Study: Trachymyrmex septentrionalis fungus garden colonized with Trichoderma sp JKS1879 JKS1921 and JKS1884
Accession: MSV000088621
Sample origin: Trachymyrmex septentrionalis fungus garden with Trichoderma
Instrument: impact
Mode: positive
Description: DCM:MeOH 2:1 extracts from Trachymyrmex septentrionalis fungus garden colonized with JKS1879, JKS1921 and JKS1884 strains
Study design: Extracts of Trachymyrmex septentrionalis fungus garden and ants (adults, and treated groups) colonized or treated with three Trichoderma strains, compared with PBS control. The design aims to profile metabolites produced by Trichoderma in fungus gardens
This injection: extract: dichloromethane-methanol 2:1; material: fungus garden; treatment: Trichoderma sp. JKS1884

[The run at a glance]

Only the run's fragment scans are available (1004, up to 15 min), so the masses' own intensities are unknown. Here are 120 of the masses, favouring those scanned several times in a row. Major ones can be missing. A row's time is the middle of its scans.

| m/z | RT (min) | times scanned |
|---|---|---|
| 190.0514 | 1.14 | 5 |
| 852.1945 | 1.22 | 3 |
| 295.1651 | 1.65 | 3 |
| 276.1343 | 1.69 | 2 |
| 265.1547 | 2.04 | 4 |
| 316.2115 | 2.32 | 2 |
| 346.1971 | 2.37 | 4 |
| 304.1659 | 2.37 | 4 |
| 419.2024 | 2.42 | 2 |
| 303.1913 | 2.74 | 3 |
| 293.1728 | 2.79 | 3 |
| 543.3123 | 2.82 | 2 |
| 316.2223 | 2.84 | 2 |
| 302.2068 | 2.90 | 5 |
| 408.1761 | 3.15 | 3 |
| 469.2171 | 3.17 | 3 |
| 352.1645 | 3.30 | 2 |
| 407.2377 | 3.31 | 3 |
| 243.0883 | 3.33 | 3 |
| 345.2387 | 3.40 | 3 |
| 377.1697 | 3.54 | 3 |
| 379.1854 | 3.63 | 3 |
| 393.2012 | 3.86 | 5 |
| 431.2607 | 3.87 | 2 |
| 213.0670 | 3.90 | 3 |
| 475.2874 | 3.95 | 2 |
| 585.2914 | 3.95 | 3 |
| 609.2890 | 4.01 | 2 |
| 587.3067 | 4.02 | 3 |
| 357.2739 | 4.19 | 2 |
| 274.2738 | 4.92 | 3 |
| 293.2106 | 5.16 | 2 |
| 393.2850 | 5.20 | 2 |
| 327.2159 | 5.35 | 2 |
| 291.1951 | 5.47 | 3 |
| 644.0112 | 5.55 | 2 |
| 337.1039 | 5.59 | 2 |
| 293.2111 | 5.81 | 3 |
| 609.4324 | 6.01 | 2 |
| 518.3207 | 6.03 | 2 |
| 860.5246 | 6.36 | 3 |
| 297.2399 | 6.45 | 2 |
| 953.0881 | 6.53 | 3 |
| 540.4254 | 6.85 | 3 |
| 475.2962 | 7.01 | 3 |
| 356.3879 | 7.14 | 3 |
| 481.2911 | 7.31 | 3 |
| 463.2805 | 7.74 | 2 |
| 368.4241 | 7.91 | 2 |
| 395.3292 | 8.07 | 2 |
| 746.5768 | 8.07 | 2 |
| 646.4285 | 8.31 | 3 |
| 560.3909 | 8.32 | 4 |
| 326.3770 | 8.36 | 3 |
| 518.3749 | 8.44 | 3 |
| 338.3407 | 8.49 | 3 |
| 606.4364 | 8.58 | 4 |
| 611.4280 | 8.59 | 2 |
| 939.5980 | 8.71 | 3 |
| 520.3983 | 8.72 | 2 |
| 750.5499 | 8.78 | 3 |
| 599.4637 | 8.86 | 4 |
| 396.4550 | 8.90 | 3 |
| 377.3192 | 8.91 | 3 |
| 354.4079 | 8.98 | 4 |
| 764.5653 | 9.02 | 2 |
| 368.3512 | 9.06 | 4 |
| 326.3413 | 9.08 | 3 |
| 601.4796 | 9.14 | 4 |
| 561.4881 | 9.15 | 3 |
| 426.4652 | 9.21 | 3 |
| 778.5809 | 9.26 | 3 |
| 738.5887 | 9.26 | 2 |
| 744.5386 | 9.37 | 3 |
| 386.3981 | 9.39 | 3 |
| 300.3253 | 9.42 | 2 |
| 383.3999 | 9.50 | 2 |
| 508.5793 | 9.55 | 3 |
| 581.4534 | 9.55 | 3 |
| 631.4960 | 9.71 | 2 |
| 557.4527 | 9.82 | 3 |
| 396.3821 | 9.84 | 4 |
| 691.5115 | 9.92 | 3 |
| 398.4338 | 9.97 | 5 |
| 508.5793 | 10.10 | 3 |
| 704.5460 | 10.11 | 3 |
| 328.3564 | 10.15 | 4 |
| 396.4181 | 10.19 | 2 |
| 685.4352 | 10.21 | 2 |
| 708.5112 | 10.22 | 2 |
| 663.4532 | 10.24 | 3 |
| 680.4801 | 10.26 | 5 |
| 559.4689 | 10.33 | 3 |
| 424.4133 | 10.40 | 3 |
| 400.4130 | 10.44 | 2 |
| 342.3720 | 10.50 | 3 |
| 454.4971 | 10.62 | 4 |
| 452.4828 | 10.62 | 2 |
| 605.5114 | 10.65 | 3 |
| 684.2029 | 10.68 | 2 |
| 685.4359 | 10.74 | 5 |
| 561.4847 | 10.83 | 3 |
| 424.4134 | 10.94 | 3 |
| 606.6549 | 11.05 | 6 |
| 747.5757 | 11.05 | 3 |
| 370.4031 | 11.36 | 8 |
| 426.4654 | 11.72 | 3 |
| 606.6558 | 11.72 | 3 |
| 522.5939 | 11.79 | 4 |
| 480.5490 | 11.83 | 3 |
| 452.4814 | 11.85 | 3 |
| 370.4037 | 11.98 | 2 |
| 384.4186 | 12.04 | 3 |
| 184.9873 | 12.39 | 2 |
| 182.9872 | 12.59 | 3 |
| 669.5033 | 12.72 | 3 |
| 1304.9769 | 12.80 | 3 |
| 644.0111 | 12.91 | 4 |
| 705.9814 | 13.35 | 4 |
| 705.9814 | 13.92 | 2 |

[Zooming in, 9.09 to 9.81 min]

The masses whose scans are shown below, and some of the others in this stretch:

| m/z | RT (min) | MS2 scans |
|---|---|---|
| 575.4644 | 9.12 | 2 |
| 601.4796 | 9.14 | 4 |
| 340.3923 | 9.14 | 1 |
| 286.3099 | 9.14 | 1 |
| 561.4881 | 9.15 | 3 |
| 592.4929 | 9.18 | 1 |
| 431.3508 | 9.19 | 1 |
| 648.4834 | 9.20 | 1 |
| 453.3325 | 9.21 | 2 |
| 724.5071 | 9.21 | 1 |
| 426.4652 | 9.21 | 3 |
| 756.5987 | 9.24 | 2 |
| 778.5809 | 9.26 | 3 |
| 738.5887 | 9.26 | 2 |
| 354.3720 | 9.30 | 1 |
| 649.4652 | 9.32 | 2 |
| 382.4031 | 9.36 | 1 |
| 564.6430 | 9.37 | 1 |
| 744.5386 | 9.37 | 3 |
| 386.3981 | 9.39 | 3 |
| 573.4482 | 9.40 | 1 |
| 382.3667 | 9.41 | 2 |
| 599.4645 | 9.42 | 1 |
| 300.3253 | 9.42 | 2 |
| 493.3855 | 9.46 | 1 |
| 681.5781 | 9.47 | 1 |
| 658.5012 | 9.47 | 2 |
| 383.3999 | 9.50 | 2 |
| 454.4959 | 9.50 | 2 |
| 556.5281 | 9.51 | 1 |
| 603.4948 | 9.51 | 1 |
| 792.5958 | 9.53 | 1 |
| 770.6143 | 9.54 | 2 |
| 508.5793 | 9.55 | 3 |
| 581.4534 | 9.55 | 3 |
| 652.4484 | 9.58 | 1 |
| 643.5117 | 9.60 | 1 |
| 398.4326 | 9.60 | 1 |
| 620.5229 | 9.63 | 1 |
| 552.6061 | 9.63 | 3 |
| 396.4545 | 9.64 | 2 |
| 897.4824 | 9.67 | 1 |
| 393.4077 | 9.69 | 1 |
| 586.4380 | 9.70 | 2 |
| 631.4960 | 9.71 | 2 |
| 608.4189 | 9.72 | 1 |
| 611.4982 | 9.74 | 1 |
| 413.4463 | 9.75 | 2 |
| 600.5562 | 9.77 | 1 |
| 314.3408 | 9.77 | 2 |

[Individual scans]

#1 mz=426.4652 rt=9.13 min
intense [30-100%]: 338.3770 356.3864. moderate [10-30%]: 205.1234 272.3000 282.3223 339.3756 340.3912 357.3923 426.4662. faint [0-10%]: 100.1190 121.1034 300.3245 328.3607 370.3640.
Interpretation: Ion formula probably C28H60NO+.

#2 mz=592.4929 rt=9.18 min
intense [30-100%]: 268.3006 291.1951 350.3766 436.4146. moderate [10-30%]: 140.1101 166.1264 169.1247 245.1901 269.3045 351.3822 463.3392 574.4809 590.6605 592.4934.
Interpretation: Ion formula probably C36H66NO5+. Another ion of the same compound would help confirm this.

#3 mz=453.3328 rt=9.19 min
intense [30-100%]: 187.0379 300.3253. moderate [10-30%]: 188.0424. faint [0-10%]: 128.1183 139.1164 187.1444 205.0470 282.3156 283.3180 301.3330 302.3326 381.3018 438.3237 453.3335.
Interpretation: Ion formula probably C28H46NaO3+. Another ion of the same compound would help confirm this.

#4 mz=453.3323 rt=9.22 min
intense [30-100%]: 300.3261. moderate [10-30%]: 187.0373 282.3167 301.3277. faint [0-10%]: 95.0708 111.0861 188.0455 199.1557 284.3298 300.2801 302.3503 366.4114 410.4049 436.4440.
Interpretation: Ion formula probably C28H46NaO3+. Another ion of the same compound would help confirm this. Some main peaks are unassigned, so the spectrum may be mixed.

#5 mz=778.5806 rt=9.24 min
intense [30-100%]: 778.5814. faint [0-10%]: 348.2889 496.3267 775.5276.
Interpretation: Tentatively the lipid HexCer 37:2;O3 (C43H81NO9, [M+Na]+). A better scan would help confirm this.

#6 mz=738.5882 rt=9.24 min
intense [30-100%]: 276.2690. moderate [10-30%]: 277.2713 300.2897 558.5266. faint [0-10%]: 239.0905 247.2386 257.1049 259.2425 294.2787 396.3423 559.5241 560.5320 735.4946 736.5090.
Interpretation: C43H80NO8+; most likely C43H79NO8 as [M+H]+. No structure assigned.

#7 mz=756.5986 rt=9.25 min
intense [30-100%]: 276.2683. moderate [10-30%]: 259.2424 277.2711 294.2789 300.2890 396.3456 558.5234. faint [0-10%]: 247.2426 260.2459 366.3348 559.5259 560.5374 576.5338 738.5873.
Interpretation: Elutes with scan 5, and the two masses fit one molecule, C43H81NO9, as [M+Na]+ there and [M+H]+ here. The ion is then C43H82NO9+.

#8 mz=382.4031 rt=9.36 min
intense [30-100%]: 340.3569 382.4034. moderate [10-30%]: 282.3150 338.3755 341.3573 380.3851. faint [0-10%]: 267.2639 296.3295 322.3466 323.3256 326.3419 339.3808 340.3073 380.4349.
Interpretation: Mass differences fit C3H6 to 340.3569. The ion is C25H52NO+. A better scan would help confirm this.

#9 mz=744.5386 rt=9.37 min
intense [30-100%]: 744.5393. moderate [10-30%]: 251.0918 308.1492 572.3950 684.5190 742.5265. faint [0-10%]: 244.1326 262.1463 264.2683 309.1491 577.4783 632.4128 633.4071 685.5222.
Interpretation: Mass differences fit C2H4O2 to 684.5190.

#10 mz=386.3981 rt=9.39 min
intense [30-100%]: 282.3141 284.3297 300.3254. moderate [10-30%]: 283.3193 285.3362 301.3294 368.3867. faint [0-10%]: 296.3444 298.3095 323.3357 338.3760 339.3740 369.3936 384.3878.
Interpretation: Ion formula probably C24H52NO2+. Another ion of the same compound would help confirm this.

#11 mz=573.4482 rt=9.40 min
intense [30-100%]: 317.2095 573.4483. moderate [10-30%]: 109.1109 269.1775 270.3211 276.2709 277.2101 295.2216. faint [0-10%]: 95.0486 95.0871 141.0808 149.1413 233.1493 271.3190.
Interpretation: Fragments with one fitting formula: 149.1413 C5H17N4O+, 95.0871 C7H11+.

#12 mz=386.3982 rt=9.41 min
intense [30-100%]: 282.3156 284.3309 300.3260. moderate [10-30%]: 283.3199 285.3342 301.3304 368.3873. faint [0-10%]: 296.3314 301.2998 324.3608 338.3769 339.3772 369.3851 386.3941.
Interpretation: C24H52NO2+; most likely C24H51NO2 as [M+H]+. No structure assigned.

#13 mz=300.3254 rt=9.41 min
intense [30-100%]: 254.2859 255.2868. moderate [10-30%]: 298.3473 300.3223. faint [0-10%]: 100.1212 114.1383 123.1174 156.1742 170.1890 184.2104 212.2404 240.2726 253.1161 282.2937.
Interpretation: Mass differences fit C2H6O to 254.2859. The ion is C19H42NO+. A better scan would help confirm this.

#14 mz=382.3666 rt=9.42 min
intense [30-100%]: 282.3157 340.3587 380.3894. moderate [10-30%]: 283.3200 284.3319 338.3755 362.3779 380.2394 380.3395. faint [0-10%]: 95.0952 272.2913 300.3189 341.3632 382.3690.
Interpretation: Mass differences fit C2H2O to 340.3587. The ion is C24H48NO2+. A better scan would help confirm this.

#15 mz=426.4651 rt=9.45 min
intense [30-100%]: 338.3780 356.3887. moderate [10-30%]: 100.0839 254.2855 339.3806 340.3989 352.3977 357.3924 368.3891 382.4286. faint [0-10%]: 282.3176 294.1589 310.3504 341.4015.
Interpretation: Ion formula probably C28H60NO+.

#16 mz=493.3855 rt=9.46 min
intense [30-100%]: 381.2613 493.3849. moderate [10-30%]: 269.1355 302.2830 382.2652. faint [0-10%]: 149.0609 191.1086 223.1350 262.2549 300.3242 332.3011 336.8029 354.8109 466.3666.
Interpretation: C28H54NaO5+; most likely C28H54O5 as [M+Na]+. No structure assigned. A better scan would help confirm this.
Candidates for C28H54O5 [M+Na]+, with the chance of each: 17% 2-ethylhexyl 6-[6-(2-ethylhexoxy)-6-oxohexoxy]hexanoate, CCCCC(CC)COC(=O)CCCCCOCCCCCC(=O)OCC(CC)CCCC; 83% other

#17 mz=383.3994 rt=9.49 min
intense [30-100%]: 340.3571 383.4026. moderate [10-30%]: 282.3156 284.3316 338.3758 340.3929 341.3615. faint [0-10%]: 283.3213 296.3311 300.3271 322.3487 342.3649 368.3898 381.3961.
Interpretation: The ion is C24H51N2O+.
Candidates for C24H50N2O [M+H]+, with the chance of each: 14% CCCCCCCCCCCCCCCCCCNCCCCNC(C)=O; 86% other

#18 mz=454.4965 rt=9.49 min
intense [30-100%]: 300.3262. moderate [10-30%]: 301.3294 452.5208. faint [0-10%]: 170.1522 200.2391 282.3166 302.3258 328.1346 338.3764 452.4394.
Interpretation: Ion formula probably C30H64NO+.

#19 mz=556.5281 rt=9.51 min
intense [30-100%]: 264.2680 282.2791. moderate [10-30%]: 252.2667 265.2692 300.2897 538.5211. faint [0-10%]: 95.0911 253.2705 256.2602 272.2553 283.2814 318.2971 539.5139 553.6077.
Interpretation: Mass differences fit H2O to 538.5211. Tentatively the lipid Cer 34:0;O3 (C34H69NO4, [M+H]+). A better scan would help confirm this.

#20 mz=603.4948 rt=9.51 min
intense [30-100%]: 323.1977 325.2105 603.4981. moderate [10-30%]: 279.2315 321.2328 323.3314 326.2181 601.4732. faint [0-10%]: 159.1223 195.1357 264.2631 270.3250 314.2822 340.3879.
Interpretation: Unknown.

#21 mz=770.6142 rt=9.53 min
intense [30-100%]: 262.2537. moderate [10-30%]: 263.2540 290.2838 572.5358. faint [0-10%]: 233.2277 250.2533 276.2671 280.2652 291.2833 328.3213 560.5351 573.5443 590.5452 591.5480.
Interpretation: [M+H]+ of HexCer 38:2;O3, C44H83NO9.

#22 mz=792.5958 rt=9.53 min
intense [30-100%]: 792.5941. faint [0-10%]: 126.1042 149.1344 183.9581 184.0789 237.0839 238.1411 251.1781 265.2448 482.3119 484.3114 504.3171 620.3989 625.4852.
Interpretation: Appears at about the same time as scan 21, and the two masses fit one molecule, C44H83NO9, as [M+H]+ there and [M+Na]+ here. So this ion is probably C44H83NNaO9+.

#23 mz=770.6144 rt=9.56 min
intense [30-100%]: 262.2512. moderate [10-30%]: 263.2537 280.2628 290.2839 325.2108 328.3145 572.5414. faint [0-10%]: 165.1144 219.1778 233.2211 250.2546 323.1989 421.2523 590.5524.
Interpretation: The ion is C44H84NO9+.

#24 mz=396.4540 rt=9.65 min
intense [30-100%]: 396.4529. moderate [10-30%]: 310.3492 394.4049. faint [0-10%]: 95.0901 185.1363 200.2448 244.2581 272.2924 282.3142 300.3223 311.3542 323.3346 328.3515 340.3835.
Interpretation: Unassigned.

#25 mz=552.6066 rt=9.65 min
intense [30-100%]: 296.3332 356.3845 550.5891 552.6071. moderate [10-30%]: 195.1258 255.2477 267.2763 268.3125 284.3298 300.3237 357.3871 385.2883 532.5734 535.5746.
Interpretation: Ion formula probably C37H78NO+.

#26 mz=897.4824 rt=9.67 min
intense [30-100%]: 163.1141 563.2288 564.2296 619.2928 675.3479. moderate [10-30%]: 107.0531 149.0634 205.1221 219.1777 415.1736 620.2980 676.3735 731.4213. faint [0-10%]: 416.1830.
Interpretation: Ion formula probably C53H69O12+.
Candidates for C53H68O12 [M+H]+, with the chance of each: 14% CC(C)(C)c1cc(CCC(=O)OCC(COC(=O)CCc2ccc(O)cc2)(COC(=O)CCc2ccc(O)cc2)COC(=O)CCc2cc(C(C)(C)C)c(O)c(C(C)(C)C)c2)ccc1O (in silico); 86% other

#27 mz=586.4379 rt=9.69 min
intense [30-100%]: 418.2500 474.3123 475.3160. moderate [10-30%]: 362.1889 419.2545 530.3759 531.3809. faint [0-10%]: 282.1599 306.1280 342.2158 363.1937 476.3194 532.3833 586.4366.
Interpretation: C36H61NO3P+; most likely C36H60NO3P as [M+H]+. No structure assigned. Likely class: Benzene and substituted derivatives.
Candidates for C36H60NO3P [M+H]+, with the chance of each: 11% CCCCN(CCCC)P(=O)(Oc1ccc(C(C)(C)C)cc1C(C)(C)C)Oc1ccc(C(C)(C)C)cc1C(C)(C)C (in silico); 3% CC(C)(C)c1cc(C(C)(C)C)c(OP(N)(=O)Oc2c(C(C)(C)C)cc(C(C)(C)C)cc2C(C)(C)C)c(C(C)(C)C)c1 (in silico); 86% other

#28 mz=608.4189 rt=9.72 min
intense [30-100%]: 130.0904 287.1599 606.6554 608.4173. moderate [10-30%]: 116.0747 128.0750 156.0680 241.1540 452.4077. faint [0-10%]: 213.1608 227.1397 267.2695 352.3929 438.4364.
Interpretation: Elutes with scan 27, and the two masses fit one molecule, C36H60NO3P, as [M+H]+ there and [M+Na]+ here. That would make the ion C36H60NNaO3P+.

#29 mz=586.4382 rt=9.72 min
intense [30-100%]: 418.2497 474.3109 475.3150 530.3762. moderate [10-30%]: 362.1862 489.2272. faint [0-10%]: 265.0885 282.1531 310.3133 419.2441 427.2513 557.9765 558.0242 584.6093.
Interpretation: Ion formula probably C36H61NO3P+. A better scan would help confirm this.

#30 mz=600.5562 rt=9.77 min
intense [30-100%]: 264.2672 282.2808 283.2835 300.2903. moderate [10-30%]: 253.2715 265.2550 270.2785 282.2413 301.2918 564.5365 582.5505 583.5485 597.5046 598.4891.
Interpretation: Mass differences fit H2O to 582.5505, 2 H2O to 564.5365. C36H74NO5+; most likely C36H73NO5 as [M+H]+. No structure assigned.

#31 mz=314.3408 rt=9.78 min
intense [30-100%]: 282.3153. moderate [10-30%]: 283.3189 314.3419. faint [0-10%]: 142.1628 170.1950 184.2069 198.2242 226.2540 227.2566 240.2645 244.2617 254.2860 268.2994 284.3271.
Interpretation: C20H44NO+; most likely C20H43NO as [M+H]+. No structure assigned.

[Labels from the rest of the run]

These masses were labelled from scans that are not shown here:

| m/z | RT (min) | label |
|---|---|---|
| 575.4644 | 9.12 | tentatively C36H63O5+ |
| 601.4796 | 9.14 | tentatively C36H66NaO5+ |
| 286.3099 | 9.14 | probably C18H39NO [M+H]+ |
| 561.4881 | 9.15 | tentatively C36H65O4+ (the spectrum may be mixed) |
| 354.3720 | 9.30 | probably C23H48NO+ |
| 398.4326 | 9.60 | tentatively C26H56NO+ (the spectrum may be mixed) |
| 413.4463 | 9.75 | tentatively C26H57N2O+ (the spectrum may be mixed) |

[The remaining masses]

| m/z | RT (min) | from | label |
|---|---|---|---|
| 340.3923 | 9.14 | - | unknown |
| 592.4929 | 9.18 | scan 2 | tentatively C36H66NO5+ |
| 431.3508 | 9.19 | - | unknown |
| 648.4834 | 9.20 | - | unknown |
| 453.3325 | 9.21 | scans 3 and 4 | tentatively C28H46NaO3+ |
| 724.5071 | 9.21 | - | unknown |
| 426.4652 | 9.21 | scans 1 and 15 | tentatively C28H60NO+ |
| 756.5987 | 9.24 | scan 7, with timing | probably [M+H]+ of the molecule that gives 778.5809 (tentatively HexCer 37:2;O3) |
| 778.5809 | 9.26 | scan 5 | tentatively HexCer 37:2;O3, C43H81NO9 [M+Na]+ |
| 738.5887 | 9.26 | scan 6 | probably C43H79NO8 [M+H]+ |
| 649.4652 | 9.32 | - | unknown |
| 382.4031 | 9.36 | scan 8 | probably C25H52NO+ |
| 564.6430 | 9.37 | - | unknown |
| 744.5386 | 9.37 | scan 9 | unknown |
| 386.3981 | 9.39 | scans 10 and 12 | probably C24H51NO2 [M+H]+ |
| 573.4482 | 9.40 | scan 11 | unknown |
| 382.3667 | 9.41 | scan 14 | probably C24H48NO2+ |
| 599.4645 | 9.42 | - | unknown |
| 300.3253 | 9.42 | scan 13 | probably C19H42NO+ |
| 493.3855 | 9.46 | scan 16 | probably C28H54O5 [M+Na]+ |
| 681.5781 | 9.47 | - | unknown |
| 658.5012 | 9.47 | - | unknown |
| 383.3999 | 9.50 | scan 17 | C24H51N2O+ |
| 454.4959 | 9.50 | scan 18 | tentatively C30H64NO+ |
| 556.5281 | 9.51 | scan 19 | tentatively Cer 34:0;O3, C34H69NO4 [M+H]+ |
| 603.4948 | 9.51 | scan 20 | unknown |
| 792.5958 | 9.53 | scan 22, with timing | probably [M+Na]+ of the molecule that gives 770.6143 (HexCer 38:2;O3) |
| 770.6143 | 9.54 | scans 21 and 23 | HexCer 38:2;O3, C44H83NO9 [M+H]+ |
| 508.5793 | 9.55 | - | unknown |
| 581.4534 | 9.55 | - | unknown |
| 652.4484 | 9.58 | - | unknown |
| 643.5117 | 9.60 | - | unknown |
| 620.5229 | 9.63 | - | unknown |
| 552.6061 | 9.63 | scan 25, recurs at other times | tentatively C37H78NO+ (perhaps background, or a peak's tail) |
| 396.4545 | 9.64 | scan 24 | unknown |
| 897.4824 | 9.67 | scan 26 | tentatively C53H69O12+ |
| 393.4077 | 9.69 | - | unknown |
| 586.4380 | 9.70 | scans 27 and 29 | probably C36H60NO3P [M+H]+ |
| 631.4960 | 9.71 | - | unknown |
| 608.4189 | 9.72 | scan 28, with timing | probably [M+Na]+ of the molecule that gives 586.4380 (C36H60NO3P) |
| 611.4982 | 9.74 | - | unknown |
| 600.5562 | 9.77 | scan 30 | probably C36H73NO5 [M+H]+ |
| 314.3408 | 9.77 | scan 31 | probably C20H43NO [M+H]+ |

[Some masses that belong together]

- At 9.26 min, 2 masses probably come from one molecule, tentatively HexCer 37:2;O3 (C43H81NO9): 778.5809 [M+Na]+ and 756.5987 [M+H]+.
- At 9.54 min, 2 masses probably come from one molecule, HexCer 38:2;O3 (C44H83NO9): 770.6143 [M+H]+ and 792.5958 [M+Na]+.
- At 9.70 min, 2 masses probably come from one molecule, C36H60NO3P: 586.4380 [M+H]+ and 608.4189 [M+Na]+.